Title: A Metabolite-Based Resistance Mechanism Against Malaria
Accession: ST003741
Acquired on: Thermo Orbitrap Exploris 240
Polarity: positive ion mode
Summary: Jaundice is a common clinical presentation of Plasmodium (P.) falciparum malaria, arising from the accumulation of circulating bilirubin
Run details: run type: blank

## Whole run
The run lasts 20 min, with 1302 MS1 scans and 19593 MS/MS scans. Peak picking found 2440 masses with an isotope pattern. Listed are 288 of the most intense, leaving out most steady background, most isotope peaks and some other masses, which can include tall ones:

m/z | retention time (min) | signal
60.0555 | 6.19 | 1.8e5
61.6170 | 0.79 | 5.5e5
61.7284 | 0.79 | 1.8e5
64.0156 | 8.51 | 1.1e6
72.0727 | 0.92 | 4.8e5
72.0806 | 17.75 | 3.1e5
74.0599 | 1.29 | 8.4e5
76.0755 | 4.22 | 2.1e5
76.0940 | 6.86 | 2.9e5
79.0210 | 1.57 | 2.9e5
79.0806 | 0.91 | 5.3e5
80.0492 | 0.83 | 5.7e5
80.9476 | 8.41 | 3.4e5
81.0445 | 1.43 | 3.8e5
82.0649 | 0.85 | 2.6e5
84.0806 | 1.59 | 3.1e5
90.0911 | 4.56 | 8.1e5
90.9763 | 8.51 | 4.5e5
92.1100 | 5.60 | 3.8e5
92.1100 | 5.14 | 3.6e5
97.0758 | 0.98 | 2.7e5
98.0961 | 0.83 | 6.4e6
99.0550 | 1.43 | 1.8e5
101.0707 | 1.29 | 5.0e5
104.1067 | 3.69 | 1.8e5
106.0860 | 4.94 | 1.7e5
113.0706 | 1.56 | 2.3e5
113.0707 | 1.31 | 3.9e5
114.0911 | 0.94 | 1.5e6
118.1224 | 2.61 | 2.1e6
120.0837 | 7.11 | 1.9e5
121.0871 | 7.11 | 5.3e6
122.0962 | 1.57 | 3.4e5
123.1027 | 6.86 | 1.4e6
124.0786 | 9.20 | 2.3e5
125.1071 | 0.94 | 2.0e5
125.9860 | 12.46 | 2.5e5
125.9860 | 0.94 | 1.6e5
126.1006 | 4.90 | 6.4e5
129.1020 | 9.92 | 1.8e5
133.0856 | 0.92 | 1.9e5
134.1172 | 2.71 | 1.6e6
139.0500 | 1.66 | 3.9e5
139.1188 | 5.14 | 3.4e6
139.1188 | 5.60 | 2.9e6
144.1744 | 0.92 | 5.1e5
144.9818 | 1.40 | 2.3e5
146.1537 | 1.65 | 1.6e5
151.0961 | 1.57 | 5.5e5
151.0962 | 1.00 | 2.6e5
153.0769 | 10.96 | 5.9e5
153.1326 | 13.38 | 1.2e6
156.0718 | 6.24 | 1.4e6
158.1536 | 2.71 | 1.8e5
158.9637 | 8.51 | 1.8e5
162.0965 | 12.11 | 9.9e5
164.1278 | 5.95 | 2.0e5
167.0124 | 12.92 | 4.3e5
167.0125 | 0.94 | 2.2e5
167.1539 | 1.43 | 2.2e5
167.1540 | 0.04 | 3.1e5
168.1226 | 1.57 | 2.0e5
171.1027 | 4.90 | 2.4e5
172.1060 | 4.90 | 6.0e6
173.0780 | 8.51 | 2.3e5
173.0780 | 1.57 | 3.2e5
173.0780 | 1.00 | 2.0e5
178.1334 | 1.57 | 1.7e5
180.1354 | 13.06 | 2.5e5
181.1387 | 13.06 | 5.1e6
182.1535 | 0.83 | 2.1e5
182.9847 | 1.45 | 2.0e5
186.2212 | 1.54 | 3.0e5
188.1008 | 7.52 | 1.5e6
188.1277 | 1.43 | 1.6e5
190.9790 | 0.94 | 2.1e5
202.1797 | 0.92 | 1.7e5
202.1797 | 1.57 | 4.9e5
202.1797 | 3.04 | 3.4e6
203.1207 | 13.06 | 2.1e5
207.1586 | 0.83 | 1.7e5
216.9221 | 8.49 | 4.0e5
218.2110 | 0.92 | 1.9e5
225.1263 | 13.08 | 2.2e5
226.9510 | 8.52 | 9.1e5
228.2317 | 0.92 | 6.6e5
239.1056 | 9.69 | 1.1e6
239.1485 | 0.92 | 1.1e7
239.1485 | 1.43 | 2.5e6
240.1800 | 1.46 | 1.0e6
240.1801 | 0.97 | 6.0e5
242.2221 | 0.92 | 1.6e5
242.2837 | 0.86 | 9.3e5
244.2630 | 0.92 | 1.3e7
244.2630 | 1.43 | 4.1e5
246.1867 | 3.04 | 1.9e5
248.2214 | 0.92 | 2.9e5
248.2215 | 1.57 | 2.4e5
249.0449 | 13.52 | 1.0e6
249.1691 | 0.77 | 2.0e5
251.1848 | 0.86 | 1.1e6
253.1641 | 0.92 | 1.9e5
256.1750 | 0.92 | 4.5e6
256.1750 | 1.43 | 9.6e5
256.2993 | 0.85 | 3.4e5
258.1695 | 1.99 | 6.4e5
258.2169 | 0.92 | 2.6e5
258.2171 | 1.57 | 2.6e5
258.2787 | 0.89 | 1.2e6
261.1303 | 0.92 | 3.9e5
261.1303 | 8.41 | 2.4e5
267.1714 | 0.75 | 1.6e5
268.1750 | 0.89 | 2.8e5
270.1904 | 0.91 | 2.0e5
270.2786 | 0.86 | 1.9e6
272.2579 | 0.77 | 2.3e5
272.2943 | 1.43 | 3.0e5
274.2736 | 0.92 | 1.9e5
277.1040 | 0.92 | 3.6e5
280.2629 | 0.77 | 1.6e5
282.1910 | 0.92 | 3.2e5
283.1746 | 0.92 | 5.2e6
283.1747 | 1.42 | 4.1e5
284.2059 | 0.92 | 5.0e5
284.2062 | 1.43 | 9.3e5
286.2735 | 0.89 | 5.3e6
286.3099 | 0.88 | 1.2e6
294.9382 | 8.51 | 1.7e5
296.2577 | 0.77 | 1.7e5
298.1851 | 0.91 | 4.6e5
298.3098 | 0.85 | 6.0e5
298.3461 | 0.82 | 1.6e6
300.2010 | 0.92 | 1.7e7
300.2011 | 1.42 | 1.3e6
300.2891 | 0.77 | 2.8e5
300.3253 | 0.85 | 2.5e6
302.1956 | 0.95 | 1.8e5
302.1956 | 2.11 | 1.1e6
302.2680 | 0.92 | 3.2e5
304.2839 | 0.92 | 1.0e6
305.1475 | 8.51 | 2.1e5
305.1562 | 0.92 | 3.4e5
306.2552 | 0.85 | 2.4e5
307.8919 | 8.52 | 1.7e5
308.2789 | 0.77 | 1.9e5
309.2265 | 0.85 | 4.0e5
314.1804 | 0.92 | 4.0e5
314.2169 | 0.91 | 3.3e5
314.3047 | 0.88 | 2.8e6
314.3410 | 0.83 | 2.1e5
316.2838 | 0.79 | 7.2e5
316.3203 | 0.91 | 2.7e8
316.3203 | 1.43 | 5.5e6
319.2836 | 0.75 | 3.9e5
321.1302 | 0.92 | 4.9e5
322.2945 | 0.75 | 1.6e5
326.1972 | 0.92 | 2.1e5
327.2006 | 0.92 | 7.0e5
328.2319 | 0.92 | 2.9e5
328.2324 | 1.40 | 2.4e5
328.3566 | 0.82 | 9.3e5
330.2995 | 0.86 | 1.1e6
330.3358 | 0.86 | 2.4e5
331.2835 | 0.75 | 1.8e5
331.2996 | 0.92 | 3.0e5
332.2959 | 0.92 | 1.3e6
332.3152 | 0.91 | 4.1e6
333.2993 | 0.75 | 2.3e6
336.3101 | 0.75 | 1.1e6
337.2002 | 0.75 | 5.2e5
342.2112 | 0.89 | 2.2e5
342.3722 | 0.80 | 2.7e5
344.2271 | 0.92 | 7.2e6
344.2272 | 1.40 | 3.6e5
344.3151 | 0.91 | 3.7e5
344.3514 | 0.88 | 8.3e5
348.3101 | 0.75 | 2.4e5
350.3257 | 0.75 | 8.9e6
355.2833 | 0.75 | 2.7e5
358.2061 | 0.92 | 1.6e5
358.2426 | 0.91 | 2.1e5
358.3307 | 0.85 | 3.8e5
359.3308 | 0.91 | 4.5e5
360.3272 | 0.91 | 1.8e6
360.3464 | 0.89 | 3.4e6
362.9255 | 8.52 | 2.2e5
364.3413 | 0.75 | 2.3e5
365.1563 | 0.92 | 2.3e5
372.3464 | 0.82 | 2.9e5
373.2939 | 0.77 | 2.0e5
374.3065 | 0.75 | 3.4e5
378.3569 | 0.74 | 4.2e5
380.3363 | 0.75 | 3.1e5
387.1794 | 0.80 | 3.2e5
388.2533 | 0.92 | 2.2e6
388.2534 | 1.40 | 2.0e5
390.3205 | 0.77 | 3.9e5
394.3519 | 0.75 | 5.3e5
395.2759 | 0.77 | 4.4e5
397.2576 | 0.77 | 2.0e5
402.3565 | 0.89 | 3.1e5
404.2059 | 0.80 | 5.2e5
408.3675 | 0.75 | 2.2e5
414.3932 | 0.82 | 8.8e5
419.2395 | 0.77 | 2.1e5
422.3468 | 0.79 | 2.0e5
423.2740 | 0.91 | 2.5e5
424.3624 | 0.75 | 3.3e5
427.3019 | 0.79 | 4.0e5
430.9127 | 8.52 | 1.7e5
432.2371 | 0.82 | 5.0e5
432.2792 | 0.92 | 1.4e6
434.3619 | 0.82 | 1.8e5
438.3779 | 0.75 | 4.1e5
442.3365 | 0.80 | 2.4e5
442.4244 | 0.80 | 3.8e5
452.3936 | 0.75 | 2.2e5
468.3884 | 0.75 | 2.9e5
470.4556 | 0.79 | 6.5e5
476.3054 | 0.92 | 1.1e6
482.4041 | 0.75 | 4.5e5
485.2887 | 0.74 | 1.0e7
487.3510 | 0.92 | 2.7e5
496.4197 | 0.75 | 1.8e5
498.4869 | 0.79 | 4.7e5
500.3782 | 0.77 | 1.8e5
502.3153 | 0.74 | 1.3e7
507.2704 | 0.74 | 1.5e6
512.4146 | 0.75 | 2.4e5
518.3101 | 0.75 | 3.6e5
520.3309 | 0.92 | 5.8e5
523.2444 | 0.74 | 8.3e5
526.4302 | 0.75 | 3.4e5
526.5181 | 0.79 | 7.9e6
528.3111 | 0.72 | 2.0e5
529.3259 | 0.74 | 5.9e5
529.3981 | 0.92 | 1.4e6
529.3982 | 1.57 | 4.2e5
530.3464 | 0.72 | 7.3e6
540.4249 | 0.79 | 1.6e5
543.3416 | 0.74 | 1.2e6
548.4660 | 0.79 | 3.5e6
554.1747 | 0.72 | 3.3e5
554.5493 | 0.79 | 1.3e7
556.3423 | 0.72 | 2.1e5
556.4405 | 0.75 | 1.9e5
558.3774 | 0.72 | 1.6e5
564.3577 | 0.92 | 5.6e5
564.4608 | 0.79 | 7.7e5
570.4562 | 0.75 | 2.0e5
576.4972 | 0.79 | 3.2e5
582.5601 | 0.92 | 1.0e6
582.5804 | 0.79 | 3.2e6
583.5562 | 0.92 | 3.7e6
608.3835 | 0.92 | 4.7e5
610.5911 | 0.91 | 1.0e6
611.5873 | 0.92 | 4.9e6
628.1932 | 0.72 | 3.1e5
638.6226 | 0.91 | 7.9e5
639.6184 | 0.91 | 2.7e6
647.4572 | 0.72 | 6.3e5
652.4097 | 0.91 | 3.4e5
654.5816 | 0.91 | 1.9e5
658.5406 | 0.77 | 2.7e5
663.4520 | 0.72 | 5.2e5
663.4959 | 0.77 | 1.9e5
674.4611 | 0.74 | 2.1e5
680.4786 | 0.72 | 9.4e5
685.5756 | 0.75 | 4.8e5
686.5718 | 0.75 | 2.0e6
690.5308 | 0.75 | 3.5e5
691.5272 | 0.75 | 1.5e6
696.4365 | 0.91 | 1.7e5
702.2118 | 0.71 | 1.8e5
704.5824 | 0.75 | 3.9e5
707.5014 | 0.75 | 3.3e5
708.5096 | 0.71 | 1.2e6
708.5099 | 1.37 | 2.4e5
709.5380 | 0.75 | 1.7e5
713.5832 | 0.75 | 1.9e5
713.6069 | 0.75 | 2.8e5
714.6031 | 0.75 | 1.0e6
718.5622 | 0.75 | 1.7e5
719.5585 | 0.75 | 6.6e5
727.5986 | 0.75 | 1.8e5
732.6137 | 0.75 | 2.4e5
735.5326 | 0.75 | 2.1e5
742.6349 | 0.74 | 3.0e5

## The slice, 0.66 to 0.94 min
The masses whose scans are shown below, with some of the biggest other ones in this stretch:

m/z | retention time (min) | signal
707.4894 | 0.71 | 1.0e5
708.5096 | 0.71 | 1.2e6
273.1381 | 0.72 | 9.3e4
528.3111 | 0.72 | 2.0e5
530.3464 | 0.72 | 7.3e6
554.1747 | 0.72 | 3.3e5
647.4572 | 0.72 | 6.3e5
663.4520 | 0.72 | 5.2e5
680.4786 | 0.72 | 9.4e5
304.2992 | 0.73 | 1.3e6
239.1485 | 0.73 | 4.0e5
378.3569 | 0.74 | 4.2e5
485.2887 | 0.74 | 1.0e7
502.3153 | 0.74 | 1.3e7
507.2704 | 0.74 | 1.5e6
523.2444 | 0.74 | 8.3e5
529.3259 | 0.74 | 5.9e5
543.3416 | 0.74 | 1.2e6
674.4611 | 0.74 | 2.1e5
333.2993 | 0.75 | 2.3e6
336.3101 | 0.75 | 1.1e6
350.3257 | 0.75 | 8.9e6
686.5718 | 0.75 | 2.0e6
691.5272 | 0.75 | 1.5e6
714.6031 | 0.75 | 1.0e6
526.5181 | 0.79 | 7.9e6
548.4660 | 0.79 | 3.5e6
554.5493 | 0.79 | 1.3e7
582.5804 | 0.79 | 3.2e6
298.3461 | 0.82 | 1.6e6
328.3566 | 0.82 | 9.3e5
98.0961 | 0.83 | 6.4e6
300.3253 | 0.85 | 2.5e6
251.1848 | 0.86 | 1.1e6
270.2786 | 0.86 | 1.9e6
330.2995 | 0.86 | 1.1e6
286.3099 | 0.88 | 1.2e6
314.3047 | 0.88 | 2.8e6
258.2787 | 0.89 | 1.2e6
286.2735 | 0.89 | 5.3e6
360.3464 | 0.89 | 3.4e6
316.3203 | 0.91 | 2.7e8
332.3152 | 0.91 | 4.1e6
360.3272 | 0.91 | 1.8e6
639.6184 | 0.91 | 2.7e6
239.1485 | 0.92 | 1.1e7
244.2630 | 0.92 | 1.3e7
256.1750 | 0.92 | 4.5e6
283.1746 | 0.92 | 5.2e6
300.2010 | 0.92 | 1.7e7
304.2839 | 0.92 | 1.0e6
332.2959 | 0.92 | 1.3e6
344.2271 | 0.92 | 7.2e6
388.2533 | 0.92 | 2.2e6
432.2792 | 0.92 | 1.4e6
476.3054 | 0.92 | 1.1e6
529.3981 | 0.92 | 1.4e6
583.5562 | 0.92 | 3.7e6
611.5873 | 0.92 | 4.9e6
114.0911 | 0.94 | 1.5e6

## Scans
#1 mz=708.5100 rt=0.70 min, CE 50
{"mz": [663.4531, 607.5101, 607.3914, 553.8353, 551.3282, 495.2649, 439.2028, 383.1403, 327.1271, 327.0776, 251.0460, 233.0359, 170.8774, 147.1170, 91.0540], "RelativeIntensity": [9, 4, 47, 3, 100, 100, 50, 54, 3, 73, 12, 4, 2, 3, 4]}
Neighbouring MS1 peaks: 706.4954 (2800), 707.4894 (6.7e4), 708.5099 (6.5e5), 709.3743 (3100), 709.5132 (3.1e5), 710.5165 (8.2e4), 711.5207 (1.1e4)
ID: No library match. Ranked ion formulas (unconfirmed): C44H71NO4P+, score 0.27.

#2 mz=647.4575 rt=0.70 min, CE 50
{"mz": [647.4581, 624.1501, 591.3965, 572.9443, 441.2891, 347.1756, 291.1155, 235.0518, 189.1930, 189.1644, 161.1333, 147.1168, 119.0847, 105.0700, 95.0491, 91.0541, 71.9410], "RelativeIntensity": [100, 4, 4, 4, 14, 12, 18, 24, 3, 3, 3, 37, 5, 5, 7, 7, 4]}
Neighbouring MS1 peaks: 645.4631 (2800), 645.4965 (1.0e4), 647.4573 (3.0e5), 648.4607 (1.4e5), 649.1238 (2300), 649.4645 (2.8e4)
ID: [M+H]+ of C42H63O3P; best candidate, uncertain: Irgafos 168, CC(C)(C)c1ccc(OP(Oc2ccc(C(C)(C)C)cc2C(C)(C)C)Oc2ccc(C(C)(C)C)cc2C(C)(C)C)c(C(C)(C)C)c1. Class: Benzene and substituted derivatives.
Candidates for C42H63O3P [M+H]+, with the chance of each: Irgafos 168, CC(C)(C)c1ccc(OP(Oc2ccc(C(C)(C)C)cc2C(C)(C)C)Oc2ccc(C(C)(C)C)cc2C(C)(C)C)c(C(C)(C)C)c1, p=0.59; tris(3,5-ditert-butylphenyl) phosphite, CC(C)(C)c1cc(OP(Oc2cc(C(C)(C)C)cc(C(C)(C)C)c2)Oc2cc(C(C)(C)C)cc(C(C)(C)C)c2)cc(C(C)(C)C)c1, p=0.03; tris(2,5-ditert-butylphenyl) phosphite, CC(C)(C)c1ccc(C(C)(C)C)c(OP(Oc2cc(C(C)(C)C)ccc2C(C)(C)C)Oc2cc(C(C)(C)C)ccc2C(C)(C)C)c1, p=0.03; other, p=0.35
Peak assignments: m/z 91.0541 C7H7+; m/z 105.0700 C8H9+; m/z 119.0847 C9H11+; m/z 147.1168 C11H15+; m/z 161.1333 C12H17+; m/z 189.1644 C14H21+; m/z 235.0518 C12H12O3P+; m/z 591.3965 C38H56O3P+ loss of C4H8; m/z 647.4581 precursor

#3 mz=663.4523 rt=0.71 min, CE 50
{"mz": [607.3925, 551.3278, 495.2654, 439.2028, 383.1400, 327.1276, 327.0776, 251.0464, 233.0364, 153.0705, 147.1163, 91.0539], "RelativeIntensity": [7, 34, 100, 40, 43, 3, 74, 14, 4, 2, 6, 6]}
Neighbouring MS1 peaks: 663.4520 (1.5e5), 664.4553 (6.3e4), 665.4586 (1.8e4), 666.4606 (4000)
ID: [M+H]+ of C42H63O4P; probably Tris(2,4-di-tert-butylphenyl)phosphate, CC(C)(C)c1ccc(OP(=O)(Oc2ccc(C(C)(C)C)cc2C(C)(C)C)Oc2ccc(C(C)(C)C)cc2C(C)(C)C)c(C(C)(C)C)c1 or a near isomer.
Candidates for C42H63O4P [M+H]+, with the chance of each: Tris(2,4-di-tert-butylphenyl)phosphate, CC(C)(C)c1ccc(OP(=O)(Oc2ccc(C(C)(C)C)cc2C(C)(C)C)Oc2ccc(C(C)(C)C)cc2C(C)(C)C)c(C(C)(C)C)c1, p=0.46; tris(3,5-ditert-butylphenyl) phosphate, CC(C)(C)c1cc(OP(=O)(Oc2cc(C(C)(C)C)cc(C(C)(C)C)c2)Oc2cc(C(C)(C)C)cc(C(C)(C)C)c2)cc(C(C)(C)C)c1, p=0.05; tris[2-(2,4,4-trimethylpentan-2-yl)phenyl] phosphate, CC(C)(C)CC(C)(C)c1ccccc1OP(=O)(Oc1ccccc1C(C)(C)CC(C)(C)C)Oc1ccccc1C(C)(C)CC(C)(C)C, p=0.05; other, p=0.44
Peak assignments: m/z 91.0539 C7H7+; m/z 147.1163 C11H15+; m/z 251.0464 C12H12O4P+; m/z 327.0776 C18H16O4P+; m/z 383.1400 C22H24O4P+; m/z 439.2028 C26H32O4P+; m/z 495.2654 C30H40O4P+; m/z 551.3278 C34H48O4P+

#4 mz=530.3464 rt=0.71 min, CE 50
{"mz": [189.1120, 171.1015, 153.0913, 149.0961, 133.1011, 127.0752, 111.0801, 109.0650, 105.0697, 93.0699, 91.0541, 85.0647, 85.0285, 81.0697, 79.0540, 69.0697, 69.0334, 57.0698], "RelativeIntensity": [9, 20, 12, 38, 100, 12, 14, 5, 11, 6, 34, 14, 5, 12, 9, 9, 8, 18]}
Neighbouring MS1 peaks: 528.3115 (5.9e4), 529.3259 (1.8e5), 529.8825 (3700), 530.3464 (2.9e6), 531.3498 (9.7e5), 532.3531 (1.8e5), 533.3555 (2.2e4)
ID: Composition C31H48NO6+; not identified further.
Peak assignments: m/z 57.0698 C4H9+; m/z 69.0334 C4H5O+; m/z 69.0697 C5H9+; m/z 79.0540 C6H7+; m/z 81.0697 C6H9+; m/z 85.0285 C4H5O2+; m/z 85.0647 C5H9O+; m/z 91.0541 C7H7+; m/z 93.0699 C7H9+; m/z 105.0697 C8H9+; m/z 109.0650 C7H9O+; m/z 111.0801 C7H11O+; m/z 127.0752 C7H11O2+; m/z 133.1011 C10H13+; m/z 149.0961 C10H13O+; m/z 153.0913 C9H13O2+; m/z 171.1015 C9H15O3+; m/z 189.1120 C9H17O4+

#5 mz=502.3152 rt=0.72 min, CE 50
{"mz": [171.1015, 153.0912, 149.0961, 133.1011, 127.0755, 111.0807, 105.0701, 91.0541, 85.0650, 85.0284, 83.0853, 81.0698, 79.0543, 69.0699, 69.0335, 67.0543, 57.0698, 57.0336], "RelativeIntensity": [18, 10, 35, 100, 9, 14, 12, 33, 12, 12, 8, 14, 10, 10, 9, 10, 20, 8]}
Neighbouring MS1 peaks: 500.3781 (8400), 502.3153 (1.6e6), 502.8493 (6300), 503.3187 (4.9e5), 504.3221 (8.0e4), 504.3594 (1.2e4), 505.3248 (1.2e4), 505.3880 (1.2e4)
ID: Composition C29H44NO6+; not identified further.
Peak assignments: m/z 57.0336 C3H5O+; m/z 57.0698 C4H9+; m/z 67.0543 C5H7+; m/z 69.0335 C4H5O+; m/z 69.0699 C5H9+; m/z 79.0543 C6H7+; m/z 81.0698 C6H9+; m/z 83.0853 C6H11+; m/z 85.0284 C4H5O2+; m/z 85.0650 C5H9O+; m/z 91.0541 C7H7+; m/z 105.0701 C8H9+; m/z 111.0807 C7H11O+; m/z 127.0755 C7H11O2+; m/z 133.1011 C10H13+; m/z 149.0961 C10H13O+; m/z 153.0912 C9H13O2+; m/z 171.1015 C9H15O3+

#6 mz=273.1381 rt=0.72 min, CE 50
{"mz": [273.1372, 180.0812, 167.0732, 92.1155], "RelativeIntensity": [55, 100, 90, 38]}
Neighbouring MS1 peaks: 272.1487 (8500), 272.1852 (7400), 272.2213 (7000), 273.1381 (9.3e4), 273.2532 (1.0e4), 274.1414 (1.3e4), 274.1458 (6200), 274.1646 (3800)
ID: Composition C19H17N2+; not identified further. A better scan would help confirm this.
Candidates for C19H16N2 [M+H]+, with the chance of each: 9-(2-pyridin-2-ylethyl)carbazole, c1ccc(CCn2c3ccccc3c3ccccc32)nc1, p=0.07; 9-(2-pyridin-4-ylethyl)carbazole, c1ccc2c(c1)c1ccccc1n2CCc1ccncc1, p=0.05; other, p=0.88
Peak assignments: m/z 167.0732 C12H9N+•; m/z 180.0812 C13H10N+ loss of C6H7N; m/z 273.1372 precursor

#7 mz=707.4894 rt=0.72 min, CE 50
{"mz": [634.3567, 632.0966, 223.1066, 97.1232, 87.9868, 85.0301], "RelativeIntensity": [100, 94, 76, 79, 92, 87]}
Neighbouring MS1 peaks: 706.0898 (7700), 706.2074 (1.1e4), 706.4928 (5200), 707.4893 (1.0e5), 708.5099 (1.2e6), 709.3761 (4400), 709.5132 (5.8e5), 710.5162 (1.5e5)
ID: Best ion formula, uncertain: C35H72NaO12+. This ion alone may not settle the call. Much of the strong signal is not assigned to this ion.

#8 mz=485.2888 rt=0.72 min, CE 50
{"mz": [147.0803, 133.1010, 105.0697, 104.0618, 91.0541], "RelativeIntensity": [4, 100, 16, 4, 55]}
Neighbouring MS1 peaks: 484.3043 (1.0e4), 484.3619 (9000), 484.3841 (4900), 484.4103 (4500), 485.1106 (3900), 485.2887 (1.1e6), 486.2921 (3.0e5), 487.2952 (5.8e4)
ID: Appears at about the same time as scan 5, and together they fit one molecule, C29H40O6, as [M+NH4]+ there and [M+H]+ here. Level 3: C29H40O6 | [M+H]+ | CCCc1ccc(C2OC(C(O)CO)C3OC(c4ccc(CCC)cc4)OC(CCC)C3O2)cc1 or isomer.
Peak assignments: m/z 91.0541 C7H7+; m/z 105.0697 C8H9+; m/z 133.1010 C10H13+; m/z 147.0803 C10H11O+

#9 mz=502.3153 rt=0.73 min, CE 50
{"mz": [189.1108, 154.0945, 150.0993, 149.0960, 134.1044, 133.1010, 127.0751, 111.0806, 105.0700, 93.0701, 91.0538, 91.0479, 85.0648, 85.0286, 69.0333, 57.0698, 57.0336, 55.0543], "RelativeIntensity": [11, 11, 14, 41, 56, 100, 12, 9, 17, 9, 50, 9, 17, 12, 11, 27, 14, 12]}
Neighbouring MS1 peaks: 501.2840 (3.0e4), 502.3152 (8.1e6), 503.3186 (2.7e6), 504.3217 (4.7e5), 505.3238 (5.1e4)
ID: Elutes with scan 8, and together they fit one molecule, C29H40O6, as [M+H]+ there and [M+NH4]+ here. Likely CCCc1ccc(C2OC(C(O)CO)C3OC(c4ccc(CCC)cc4)OC(CCC)C3O2)cc1 (C29H40O6, [M+NH4]+).
Candidates for C29H40O6 [M+NH4]+, with the chance of each: CCCc1ccc(C2OC(C(O)CO)C3OC(c4ccc(CCC)cc4)OC(CCC)C3O2)cc1, p=0.76; other, p=0.24
Peak assignments: m/z 55.0543 C4H7+; m/z 57.0336 C3H5O+; m/z 57.0698 C4H9+; m/z 69.0333 C4H5O+; m/z 85.0286 C4H5O2+; m/z 85.0648 C5H9O+; m/z 91.0538 C7H7+ benzyl/tropylium; m/z 93.0701 C7H9+; m/z 105.0700 C8H9+; m/z 111.0806 C7H11O+; m/z 127.0751 C7H11O2+; m/z 133.1010 C10H13+; m/z 149.0960 C10H13O+

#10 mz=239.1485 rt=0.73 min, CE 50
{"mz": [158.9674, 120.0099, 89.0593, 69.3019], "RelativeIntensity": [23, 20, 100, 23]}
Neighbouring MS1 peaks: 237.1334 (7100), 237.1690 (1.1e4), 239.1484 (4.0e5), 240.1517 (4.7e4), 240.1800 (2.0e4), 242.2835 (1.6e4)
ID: Best ion formula, uncertain: C10H23O6+.
Candidates for C10H22O6 [M+H]+, with the chance of each: pentaethylene glycol, OCCOCCOCCOCCOCCO, p=0.36; other, p=0.64
Peak assignments: m/z 89.0593 C4H9O2+

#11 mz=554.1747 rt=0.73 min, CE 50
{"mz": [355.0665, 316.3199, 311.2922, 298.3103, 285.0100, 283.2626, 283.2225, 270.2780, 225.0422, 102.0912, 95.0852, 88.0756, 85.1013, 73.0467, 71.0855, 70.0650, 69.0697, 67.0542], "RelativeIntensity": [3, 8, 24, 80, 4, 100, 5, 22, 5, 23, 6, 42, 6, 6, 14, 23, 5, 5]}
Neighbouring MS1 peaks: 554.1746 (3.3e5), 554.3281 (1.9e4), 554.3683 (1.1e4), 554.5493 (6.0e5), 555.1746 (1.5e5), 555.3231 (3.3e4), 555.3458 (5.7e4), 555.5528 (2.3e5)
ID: Likely siloxane background ion. A better scan would help confirm this. The spectrum may be mixed.

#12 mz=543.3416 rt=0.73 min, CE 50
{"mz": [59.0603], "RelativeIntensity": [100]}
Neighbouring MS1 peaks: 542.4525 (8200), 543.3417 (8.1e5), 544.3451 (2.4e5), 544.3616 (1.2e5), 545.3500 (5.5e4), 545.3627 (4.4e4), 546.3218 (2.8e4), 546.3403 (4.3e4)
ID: Composition C31H47N2O6+; not identified further. This ion alone may not settle the call.
Peak assignments: m/z 59.0603 C2H7N2+

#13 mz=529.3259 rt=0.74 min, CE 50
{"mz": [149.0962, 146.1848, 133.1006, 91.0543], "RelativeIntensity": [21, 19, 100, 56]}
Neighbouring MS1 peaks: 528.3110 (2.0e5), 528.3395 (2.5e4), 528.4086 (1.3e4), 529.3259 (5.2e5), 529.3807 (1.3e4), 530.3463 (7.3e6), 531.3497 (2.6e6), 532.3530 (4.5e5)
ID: Best ion formula, uncertain: C26H51NaO7P+. This ion alone may not settle the call.
Peak assignments: m/z 91.0543 C7H7+; m/z 133.1006 C10H13+; m/z 149.0962 C10H13O+

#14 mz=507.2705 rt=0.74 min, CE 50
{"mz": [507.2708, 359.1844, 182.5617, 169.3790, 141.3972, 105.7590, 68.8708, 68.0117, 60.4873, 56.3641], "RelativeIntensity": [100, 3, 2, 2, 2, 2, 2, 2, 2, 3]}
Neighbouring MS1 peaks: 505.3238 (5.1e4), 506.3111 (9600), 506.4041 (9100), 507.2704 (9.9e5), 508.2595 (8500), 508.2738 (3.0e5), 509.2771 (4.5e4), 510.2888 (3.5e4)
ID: Appears at about the same time as scan 9, and the two masses fit one molecule, C29H40O6, as [M+NH4]+ there and [M+Na]+ here. That would make the ion C29H40NaO6+.

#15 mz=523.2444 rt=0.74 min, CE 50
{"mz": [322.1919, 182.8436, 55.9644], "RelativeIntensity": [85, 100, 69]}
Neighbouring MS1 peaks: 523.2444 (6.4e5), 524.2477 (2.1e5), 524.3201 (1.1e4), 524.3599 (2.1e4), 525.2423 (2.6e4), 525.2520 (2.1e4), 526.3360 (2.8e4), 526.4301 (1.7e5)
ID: Elutes with scan 9, and together they fit one molecule, C29H40O6, as [M+NH4]+ there and [M+K]+ here. So this ion is probably C29H40KO6+.

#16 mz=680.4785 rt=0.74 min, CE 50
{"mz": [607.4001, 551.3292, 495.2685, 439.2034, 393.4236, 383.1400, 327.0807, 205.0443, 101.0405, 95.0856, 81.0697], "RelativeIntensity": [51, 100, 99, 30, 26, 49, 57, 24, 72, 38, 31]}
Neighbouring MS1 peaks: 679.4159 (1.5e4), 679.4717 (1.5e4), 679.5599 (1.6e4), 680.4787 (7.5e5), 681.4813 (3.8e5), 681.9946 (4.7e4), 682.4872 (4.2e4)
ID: Composition C42H67NO4P+; not identified further. This ion alone may not settle the call.

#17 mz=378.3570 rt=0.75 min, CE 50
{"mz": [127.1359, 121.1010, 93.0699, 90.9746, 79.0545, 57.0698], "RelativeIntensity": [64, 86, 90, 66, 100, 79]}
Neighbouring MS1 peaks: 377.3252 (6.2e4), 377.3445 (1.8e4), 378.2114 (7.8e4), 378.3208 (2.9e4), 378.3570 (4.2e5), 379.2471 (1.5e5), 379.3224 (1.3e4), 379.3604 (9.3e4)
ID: Composition C21H48NO4+; not identified further. A better scan would help confirm this.
Peak assignments: m/z 57.0698 C4H9+; m/z 79.0545 C6H7+; m/z 93.0699 C7H9+; m/z 121.1010 C9H13+

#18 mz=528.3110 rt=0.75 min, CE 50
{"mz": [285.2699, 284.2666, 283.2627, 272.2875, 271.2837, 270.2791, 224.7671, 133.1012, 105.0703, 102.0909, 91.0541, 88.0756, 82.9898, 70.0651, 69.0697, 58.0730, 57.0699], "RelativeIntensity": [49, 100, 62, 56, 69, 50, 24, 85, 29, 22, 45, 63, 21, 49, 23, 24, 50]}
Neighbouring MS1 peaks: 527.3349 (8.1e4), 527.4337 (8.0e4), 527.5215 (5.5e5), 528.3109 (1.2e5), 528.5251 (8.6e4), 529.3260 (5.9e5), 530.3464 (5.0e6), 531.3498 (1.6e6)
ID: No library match. No formula scored well. The spectrum may be mixed.

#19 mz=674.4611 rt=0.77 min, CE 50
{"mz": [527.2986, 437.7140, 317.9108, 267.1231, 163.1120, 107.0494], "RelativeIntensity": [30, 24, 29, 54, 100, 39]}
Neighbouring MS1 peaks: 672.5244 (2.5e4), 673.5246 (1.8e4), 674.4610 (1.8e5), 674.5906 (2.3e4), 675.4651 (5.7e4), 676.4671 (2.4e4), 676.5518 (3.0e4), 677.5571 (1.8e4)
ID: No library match. Ranked ion formulas (unconfirmed): C39H64NO8+, score 0.47.

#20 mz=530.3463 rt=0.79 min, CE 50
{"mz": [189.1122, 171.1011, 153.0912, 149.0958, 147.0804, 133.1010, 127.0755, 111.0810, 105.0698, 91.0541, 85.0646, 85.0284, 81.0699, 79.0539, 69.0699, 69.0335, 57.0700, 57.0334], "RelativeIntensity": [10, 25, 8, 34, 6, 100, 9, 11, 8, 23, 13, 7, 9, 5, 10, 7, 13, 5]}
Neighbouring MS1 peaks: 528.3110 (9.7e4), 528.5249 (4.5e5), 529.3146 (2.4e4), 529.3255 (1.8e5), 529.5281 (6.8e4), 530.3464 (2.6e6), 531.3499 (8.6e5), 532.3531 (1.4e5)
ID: Likely formula C31H44O6 ([M+NH4]+, ion C31H48NO6+).
Peak assignments: m/z 57.0334 C3H5O+; m/z 57.0700 C4H9+; m/z 69.0335 C4H5O+; m/z 69.0699 C5H9+; m/z 79.0539 C6H7+; m/z 81.0699 C6H9+; m/z 85.0284 C4H5O2+; m/z 85.0646 C5H9O+; m/z 91.0541 C7H7+; m/z 105.0698 C8H9+; m/z 111.0810 C7H11O+; m/z 127.0755 C7H11O2+; m/z 133.1010 C10H13+; m/z 147.0804 C10H11O+; m/z 149.0958 C10H13O+; m/z 153.0912 C9H13O2+; m/z 171.1011 C9H15O3+; m/z 189.1122 C9H17O4+

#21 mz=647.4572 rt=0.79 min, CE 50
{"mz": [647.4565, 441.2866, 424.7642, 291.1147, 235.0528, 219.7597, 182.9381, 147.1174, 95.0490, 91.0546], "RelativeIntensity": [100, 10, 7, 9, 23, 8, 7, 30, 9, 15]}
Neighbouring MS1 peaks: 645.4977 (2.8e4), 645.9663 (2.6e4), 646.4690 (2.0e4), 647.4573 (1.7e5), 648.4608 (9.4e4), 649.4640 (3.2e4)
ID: Composition C42H64O3P+; not identified further. A better scan would help confirm this.

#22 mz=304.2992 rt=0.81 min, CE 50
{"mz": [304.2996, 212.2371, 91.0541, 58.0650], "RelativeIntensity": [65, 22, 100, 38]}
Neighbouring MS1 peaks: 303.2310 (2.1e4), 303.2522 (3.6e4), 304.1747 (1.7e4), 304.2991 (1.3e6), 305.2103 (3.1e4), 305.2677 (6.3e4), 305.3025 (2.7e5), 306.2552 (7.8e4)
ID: Benzododecinium, CCCCCCCCCCCC[N+](C)(C)Cc1ccccc1 or a close isomer (C21H38N, [M]+).
Peak assignments: m/z 58.0650 C3H8N+; m/z 91.0541 C7H7+; m/z 212.2371 C14H30N+ loss of C7H8; m/z 304.2996 precursor

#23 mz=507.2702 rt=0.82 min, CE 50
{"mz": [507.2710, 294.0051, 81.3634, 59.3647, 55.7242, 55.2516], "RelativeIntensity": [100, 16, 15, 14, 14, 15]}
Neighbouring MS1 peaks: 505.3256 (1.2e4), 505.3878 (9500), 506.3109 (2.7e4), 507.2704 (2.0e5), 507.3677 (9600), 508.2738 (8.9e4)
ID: Appears at about the same time as scan 9, and the two masses fit one molecule, C29H40O6, as [M+NH4]+ there and [M+Na]+ here. The ion is then C29H40NaO6+.

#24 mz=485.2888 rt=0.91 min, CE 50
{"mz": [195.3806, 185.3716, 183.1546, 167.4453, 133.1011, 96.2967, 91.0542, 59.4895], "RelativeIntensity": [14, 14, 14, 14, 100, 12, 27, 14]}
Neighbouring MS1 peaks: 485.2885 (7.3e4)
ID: Elutes with scan 9, and the two masses fit one molecule, C29H40O6, as [M+NH4]+ there and [M+H]+ here. [M+H]+ of C29H40O6; best candidate, uncertain: CCCc1ccc(C2OC(C(O)CO)C3OC(c4ccc(CCC)cc4)OC(CCC)C3O2)cc1.
Candidates for C29H40O6 [M+H]+, with the chance of each: CCCc1ccc(C2OC(C(O)CO)C3OC(c4ccc(CCC)cc4)OC(CCC)C3O2)cc1, p=0.65; other, p=0.35
Peak assignments: m/z 91.0542 C7H7+; m/z 133.1011 C10H13+

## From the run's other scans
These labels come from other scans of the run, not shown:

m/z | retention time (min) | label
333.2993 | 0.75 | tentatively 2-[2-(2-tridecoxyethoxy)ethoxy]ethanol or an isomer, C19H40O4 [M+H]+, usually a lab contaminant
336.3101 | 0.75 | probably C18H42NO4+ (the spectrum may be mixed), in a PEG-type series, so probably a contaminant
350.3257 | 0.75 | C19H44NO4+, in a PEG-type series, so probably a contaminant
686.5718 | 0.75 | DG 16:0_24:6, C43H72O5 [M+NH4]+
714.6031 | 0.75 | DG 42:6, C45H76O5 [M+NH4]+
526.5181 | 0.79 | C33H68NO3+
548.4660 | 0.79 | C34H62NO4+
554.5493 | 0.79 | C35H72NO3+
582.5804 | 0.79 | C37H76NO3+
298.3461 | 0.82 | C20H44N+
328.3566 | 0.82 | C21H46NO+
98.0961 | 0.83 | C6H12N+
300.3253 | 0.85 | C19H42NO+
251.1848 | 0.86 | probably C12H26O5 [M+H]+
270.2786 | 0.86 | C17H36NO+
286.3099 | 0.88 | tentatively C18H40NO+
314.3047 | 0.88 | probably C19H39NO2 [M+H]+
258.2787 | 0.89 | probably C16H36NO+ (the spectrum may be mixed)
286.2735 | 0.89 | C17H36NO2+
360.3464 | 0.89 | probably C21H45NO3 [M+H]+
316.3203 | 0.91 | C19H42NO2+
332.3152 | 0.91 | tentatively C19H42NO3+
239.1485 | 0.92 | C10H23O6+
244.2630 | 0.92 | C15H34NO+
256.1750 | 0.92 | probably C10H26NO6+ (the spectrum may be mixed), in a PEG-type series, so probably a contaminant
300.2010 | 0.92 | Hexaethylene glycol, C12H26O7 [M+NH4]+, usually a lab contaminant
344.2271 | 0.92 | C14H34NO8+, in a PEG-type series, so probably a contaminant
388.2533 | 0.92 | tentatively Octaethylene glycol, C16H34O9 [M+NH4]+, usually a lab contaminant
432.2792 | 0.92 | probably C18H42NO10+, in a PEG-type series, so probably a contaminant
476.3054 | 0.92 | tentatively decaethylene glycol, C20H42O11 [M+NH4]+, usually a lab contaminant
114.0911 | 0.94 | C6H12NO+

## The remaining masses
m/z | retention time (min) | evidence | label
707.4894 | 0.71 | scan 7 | tentatively C35H72NaO12+ (the spectrum may be mixed)
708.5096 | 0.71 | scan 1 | not assigned
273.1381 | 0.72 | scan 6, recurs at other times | probably C19H17N2+ (perhaps background, or a peak's tail)
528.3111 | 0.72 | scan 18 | not assigned
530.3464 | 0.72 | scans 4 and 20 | probably C31H44O6 [M+NH4]+
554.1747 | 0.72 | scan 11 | probably a siloxane background ion
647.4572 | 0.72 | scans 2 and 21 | tentatively Irgafos 168, C42H63O3P [M+H]+, usually a lab contaminant
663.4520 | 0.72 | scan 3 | likely Tris(2,4-di-tert-butylphenyl)phosphate or an isomer, C42H63O4P [M+H]+, usually a lab contaminant
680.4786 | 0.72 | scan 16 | probably C42H67NO4P+
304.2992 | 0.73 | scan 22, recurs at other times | Benzododecinium or an isomer, C21H38N [M]+, usually a lab contaminant (perhaps background, or a peak's tail)
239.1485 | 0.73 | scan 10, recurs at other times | tentatively C10H23O6+ (perhaps background, or a peak's tail)
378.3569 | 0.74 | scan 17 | probably C21H48NO4+
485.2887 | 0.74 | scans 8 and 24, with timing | probably [M+H]+ of the molecule that gives 502.3153 (C29H40O6)
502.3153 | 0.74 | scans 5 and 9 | likely CCCc1ccc(C2OC(C(O)CO)C3OC(c4ccc(CCC)cc4)OC(CCC)C3O2)cc1, C29H40O6 [M+NH4]+
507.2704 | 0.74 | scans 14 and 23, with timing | probably [M+Na]+ of the molecule that gives 502.3153 (C29H40O6)
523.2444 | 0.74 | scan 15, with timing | probably [M+K]+ of the molecule that gives 502.3153 (C29H40O6)
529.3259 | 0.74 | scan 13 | tentatively C26H51NaO7P+
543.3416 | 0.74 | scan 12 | probably C31H47N2O6+
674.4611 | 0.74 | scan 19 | not assigned
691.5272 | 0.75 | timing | probably [M+Na]+ of the molecule that gives 686.5718 (DG 16:0_24:6)
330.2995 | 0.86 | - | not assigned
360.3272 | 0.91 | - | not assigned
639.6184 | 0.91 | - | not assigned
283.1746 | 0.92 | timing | probably [M+H]+ of the molecule that gives 300.2010 (Hexaethylene glycol), usually a lab contaminant
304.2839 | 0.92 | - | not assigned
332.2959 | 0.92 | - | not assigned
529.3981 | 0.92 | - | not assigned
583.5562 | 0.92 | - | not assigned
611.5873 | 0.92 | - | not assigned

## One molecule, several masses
- At 0.74 min, 4 masses probably come from one molecule, likely CCCc1ccc(C2OC(C(O)CO)C3OC(c4ccc(CCC)cc4)OC(CCC)C3O2)cc1 (C29H40O6): 502.3153 [M+NH4]+, 485.2887 [M+H]+, 507.2704 [M+Na]+ and 523.2444 [M+K]+.
- At 0.75 min, 2 masses probably come from one molecule, DG 16:0_24:6 (C43H72O5): 686.5718 [M+NH4]+ and 691.5272 [M+Na]+.
- At 0.92 min, 2 masses probably come from one molecule, Hexaethylene glycol (C12H26O7), usually a lab contaminant: 300.2010 [M+NH4]+ and 283.1746 [M+H]+.